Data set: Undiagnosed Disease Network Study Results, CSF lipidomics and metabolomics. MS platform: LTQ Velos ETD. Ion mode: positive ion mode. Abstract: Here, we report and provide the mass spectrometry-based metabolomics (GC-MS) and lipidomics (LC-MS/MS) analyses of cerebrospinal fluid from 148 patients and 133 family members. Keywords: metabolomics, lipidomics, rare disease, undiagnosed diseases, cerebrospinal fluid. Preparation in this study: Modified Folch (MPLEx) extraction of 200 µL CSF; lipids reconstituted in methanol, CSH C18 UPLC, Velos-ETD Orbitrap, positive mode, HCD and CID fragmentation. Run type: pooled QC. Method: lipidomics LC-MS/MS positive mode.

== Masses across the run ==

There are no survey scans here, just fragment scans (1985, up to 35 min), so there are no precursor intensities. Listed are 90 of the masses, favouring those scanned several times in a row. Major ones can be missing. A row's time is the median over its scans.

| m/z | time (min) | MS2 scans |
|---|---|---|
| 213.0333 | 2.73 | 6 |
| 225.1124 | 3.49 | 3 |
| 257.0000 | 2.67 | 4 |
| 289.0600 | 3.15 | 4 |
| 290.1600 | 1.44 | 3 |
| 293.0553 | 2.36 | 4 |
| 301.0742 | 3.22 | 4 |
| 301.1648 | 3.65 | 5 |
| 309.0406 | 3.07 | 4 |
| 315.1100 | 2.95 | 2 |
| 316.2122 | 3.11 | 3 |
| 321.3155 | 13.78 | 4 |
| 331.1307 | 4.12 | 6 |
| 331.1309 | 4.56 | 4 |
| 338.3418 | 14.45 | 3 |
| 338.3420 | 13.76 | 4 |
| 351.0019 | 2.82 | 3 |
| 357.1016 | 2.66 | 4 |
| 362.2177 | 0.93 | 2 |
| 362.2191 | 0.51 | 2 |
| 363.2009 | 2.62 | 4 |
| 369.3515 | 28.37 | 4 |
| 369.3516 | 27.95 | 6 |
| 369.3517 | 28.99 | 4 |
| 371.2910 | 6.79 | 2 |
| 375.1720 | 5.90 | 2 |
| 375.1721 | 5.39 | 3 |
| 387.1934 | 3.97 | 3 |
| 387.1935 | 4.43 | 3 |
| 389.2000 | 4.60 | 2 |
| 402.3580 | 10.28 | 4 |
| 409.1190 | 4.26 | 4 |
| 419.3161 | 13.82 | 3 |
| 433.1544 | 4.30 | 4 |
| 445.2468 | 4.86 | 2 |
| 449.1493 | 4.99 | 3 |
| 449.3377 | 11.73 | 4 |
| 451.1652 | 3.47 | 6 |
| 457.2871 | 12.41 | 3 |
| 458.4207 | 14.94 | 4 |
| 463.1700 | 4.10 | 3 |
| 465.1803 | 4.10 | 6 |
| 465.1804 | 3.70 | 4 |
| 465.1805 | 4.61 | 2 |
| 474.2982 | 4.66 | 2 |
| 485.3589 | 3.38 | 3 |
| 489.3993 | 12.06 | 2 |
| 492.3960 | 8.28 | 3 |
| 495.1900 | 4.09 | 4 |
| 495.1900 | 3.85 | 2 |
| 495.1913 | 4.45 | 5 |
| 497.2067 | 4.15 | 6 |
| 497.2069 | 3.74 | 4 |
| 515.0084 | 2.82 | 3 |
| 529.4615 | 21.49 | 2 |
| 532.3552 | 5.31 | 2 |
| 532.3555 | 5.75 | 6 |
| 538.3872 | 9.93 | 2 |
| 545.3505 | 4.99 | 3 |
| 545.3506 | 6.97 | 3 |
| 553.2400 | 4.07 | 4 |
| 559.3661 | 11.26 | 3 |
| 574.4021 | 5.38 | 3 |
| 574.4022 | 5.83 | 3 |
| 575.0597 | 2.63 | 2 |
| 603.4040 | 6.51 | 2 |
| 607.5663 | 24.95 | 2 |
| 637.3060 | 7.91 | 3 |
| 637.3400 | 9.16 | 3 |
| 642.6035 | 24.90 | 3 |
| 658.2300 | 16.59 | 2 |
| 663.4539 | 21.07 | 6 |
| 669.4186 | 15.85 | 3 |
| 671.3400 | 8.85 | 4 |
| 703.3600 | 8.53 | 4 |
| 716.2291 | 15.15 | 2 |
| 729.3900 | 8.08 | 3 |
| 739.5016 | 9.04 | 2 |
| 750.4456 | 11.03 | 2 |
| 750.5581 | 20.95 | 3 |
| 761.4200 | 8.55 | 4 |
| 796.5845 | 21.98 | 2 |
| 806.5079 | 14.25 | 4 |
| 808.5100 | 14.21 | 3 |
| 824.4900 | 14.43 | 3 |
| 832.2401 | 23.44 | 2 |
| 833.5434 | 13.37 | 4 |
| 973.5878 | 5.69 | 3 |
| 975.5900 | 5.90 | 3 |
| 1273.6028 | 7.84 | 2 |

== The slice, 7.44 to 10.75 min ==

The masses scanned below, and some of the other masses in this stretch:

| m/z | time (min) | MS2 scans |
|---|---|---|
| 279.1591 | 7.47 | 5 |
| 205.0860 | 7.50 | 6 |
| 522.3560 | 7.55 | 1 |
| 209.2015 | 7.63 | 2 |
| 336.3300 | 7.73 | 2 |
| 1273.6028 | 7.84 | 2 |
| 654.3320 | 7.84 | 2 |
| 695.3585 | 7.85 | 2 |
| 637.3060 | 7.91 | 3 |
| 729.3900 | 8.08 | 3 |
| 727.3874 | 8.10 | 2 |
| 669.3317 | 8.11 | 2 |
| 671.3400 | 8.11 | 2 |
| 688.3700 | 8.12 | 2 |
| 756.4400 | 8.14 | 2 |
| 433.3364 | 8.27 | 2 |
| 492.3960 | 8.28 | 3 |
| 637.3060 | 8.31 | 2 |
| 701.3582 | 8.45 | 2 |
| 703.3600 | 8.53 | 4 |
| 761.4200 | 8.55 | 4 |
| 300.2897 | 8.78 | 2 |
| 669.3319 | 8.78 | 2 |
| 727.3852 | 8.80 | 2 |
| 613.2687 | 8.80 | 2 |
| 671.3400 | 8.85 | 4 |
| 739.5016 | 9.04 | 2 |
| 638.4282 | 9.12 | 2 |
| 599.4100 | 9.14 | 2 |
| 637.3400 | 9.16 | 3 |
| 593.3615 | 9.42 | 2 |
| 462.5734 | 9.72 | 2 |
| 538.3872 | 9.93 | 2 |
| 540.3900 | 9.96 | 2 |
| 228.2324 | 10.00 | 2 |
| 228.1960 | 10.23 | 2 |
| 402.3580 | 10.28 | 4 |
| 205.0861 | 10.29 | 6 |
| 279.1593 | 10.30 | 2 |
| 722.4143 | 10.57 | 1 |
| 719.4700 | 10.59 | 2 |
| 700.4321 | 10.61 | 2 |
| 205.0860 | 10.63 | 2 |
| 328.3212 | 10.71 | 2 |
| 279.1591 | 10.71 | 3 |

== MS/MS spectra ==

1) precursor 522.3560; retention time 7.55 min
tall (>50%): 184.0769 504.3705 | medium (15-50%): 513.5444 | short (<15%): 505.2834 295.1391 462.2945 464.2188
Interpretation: Ion formula C26H53NO7P+; adduct and structure open. A better scan would help confirm this.

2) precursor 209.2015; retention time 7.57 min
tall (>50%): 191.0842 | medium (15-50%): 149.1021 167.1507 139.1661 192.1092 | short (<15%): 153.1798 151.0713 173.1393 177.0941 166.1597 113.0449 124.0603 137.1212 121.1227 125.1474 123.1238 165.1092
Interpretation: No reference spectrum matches. No confident formula. Fragments with one fitting formula: 166.1597 C11H20N+.

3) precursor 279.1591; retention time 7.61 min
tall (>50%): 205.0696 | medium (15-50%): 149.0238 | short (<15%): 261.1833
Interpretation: Ion formula probably C16H23O4+. Some main peaks are unassigned, so the spectrum may be mixed.

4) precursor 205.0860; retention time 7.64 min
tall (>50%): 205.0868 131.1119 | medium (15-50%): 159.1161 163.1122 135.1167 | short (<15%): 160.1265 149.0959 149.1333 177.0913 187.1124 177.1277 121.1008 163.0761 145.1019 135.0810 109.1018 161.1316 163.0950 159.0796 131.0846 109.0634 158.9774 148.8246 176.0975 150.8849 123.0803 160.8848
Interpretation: Ion formula probably C12H13O3+. A better scan would help confirm this.

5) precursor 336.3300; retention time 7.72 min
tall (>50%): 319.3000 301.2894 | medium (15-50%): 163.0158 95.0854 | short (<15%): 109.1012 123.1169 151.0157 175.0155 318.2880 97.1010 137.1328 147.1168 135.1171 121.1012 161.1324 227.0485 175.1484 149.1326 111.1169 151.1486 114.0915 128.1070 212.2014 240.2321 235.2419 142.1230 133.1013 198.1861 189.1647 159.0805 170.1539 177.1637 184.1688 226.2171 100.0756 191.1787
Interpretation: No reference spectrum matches. No confident formula. Fragments with one fitting formula: 135.1171 C10H15+, 123.1169 C9H15+, 121.1012 C9H13+, 109.1012 C8H13+, 97.1010 C7H13+, 95.0854 C7H11+.

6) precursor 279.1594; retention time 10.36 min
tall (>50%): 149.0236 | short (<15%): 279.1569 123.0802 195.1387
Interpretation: Tentatively Dibutyl phthalate, CCCCOC(=O)c1ccccc1C(=O)OCCCC or a related isomer (C16H22O4, [M+H]+). Estimated probability 0.52. Likely class: Benzene and substituted derivatives.
Assigned peaks: 149.0236 C8H5O3+ (loss of C8H18O) | 279.1569 precursor

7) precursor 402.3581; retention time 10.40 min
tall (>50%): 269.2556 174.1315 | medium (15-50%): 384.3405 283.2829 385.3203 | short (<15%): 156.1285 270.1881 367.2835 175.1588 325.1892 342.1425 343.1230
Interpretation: Ion formula C23H48NO4+; adduct and structure open. A better scan would help confirm this.

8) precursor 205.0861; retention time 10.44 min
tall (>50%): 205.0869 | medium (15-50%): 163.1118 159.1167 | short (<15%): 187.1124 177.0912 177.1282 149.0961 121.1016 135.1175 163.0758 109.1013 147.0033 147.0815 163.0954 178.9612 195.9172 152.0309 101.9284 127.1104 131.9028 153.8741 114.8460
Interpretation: Ion formula probably C12H13O3+. A better scan would help confirm this.

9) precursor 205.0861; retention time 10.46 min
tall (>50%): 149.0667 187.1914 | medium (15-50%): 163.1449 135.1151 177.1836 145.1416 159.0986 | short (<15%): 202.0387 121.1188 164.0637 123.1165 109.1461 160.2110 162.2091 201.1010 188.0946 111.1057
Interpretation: Ion formula probably C12H13O3+. A better scan would help confirm this. Some main peaks are unassigned, so the spectrum may be mixed.

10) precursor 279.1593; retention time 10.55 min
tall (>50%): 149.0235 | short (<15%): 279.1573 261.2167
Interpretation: Likely formula C16H22O4 ([M+H]+, ion C16H23O4+). Estimated probability 0.99. Likely class: Benzene and substituted derivatives.
Assigned peaks: 149.0235 C8H5O3+ (loss of C8H18O) | 279.1573 precursor

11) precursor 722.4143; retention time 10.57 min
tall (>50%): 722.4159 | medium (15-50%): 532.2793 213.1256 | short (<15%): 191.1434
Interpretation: [M+Na]+ of C42H57N3O6; best candidate, uncertain: Antioxidant TH-1790, Cc1cc(C(C)(C)C)c(O)c(C)c1Cn1c(=O)n(Cc2c(C)cc(C(C)(C)C)c(O)c2C)c(=O)n(Cc2c(C)cc(C(C)(C)C)c(O)c2C)c1=O. Estimated probability 0.57. Likely class: Benzene and substituted derivatives.
Possible structures for C42H57N3O6 [M+Na]+ (probability): Antioxidant TH-1790, Cc1cc(C(C)(C)C)c(O)c(C)c1Cn1c(=O)n(Cc2c(C)cc(C(C)(C)C)c(O)c2C)c(=O)n(Cc2c(C)cc(C(C)(C)C)c(O)c2C)c1=O, p=57% | CCc1cc(Cn2c(=O)n(Cc3cc(CC)c(O)c(C(C)(C)C)c3)c(=O)n(Cc3cc(CC)c(O)c(C(C)(C)C)c3)c2=O)cc(C(C)(C)C)c1O, p=4% | CC(C)c1cc(Cn2c(=O)n(Cc3cc(C(C)C)c(O)c(C(C)C)c3)c(=O)n(Cc3cc(C(C)C)c(O)c(C(C)C)c3)c2=O)cc(C(C)C)c1O, p=4% | other, p=35%
Assigned peaks: 191.1434 C13H19O+ | 213.1256 C13H18NaO+ | 722.4159 precursor

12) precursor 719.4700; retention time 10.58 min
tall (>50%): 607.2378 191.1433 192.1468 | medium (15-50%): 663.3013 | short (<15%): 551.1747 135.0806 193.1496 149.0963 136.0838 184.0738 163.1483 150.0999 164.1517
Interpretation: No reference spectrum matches. No confident formula. Fragments with one fitting formula: 149.0963 C10H13O+, 135.0806 C9H11O+.

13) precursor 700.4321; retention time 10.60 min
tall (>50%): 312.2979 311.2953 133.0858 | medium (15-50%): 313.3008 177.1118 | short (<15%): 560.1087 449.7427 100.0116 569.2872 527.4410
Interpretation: Elutes with scan 11, and the two masses fit one molecule, C42H57N3O6, as [M+Na]+ there and [M+H]+ here. So this ion is probably C42H58N3O6+.

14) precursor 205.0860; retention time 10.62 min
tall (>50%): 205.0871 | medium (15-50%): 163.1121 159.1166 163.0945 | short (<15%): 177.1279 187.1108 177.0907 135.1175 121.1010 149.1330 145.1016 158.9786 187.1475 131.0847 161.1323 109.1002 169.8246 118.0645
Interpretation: Ion formula probably C12H13O3+. A better scan would help confirm this.

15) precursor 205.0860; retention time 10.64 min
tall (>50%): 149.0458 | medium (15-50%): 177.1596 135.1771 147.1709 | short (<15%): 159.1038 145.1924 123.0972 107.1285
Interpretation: Ion formula probably C12H13O3+. A better scan would help confirm this. Some main peaks are unassigned, so the spectrum may be mixed.

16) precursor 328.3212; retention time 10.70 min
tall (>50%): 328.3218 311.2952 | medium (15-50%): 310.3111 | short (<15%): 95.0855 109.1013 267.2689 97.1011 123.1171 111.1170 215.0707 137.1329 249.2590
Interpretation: Likely NAE 18:0, CCCCCCCCCCCCCCCCCC(=O)NCCO or a close isomer (C20H41NO2, [M+H]+). Estimated probability 0.70. Likely class: Organonitrogen compounds.
Assigned peaks: 95.0855 C7H11+ | 97.1011 C7H13+ | 109.1013 C8H13+ | 123.1171 C9H15+ | 267.2689 C18H35O+ (loss of C2H7NO) | 310.3111 C20H40NO+ (loss of H2O) | 311.2952 C20H39O2+ (loss of NH3) | 328.3218 precursor

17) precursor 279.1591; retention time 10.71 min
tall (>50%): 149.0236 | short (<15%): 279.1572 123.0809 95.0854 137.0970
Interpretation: Tentatively Dibutyl phthalate, CCCCOC(=O)c1ccccc1C(=O)OCCCC or a related isomer (C16H22O4, [M+H]+). Estimated probability 0.51. Likely class: Benzene and substituted derivatives.
Assigned peaks: 149.0236 C8H5O3+ (loss of C8H18O) | 279.1572 precursor

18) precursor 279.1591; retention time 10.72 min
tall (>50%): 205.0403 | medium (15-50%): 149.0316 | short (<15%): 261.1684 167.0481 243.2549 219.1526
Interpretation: Ion formula C16H23O4+; adduct and structure open. A better scan would help confirm this. Some main peaks are unassigned, so the spectrum may be mixed.

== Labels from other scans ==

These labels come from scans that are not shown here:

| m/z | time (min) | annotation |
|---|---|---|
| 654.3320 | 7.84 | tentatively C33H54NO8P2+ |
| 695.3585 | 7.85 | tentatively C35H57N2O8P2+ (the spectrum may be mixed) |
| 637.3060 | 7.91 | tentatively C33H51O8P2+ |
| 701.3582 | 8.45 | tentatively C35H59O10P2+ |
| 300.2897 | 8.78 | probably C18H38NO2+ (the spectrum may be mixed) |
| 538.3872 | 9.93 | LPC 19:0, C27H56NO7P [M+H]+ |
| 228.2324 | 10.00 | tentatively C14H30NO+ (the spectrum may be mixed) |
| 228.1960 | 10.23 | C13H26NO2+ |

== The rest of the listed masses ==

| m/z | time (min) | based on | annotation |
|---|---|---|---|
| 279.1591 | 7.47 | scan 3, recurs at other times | tentatively C16H23O4+ (the spectrum may be mixed) (perhaps background, or a peak's tail) |
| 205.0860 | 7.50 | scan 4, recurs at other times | tentatively C12H13O3+ (perhaps background, or a peak's tail) |
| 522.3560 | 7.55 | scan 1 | probably C26H53NO7P+ |
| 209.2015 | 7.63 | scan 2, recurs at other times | unknown (perhaps background, or a peak's tail) |
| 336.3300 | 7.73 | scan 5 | unknown |
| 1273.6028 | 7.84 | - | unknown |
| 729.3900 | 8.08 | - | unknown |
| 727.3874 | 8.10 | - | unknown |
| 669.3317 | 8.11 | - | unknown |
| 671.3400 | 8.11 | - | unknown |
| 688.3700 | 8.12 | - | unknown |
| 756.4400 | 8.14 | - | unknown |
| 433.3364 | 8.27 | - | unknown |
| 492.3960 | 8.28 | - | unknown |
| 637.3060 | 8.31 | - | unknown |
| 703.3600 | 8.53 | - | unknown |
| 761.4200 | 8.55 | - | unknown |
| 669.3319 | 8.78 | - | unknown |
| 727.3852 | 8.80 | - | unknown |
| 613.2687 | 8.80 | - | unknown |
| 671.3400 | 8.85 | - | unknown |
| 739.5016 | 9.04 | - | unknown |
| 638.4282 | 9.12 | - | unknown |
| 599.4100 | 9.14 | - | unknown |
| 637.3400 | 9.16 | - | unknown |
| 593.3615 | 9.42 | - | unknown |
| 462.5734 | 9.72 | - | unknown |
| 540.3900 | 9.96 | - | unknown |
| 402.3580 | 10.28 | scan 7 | probably C23H48NO4+ |
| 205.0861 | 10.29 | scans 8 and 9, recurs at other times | tentatively C12H13O3+ (perhaps background, or a peak's tail) |
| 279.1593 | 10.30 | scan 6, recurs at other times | tentatively Dibutyl phthalate or an isomer, C16H22O4 [M+H]+, usually a lab contaminant (perhaps background, or a peak's tail) |
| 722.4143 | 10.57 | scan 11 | tentatively Antioxidant TH-1790, C42H57N3O6 [M+Na]+, usually a lab contaminant |
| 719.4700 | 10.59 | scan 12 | unknown |
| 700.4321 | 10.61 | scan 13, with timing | probably [M+H]+ of the molecule that gives 722.4143 (tentatively Antioxidant TH-1790), usually a lab contaminant |
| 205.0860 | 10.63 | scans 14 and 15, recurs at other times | tentatively C12H13O3+ (perhaps background, or a peak's tail) |
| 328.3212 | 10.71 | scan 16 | likely NAE 18:0 or an isomer, C20H41NO2 [M+H]+ |
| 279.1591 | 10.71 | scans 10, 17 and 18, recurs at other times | tentatively Dibutyl phthalate or an isomer, C16H22O4 [M+H]+, usually a lab contaminant (perhaps background, or a peak's tail) |

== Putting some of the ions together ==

- At 10.57 min, 2 masses probably come from one molecule, tentatively Antioxidant TH-1790 (C42H57N3O6), usually a lab contaminant: 722.4143 [M+Na]+ and 700.4321 [M+H]+.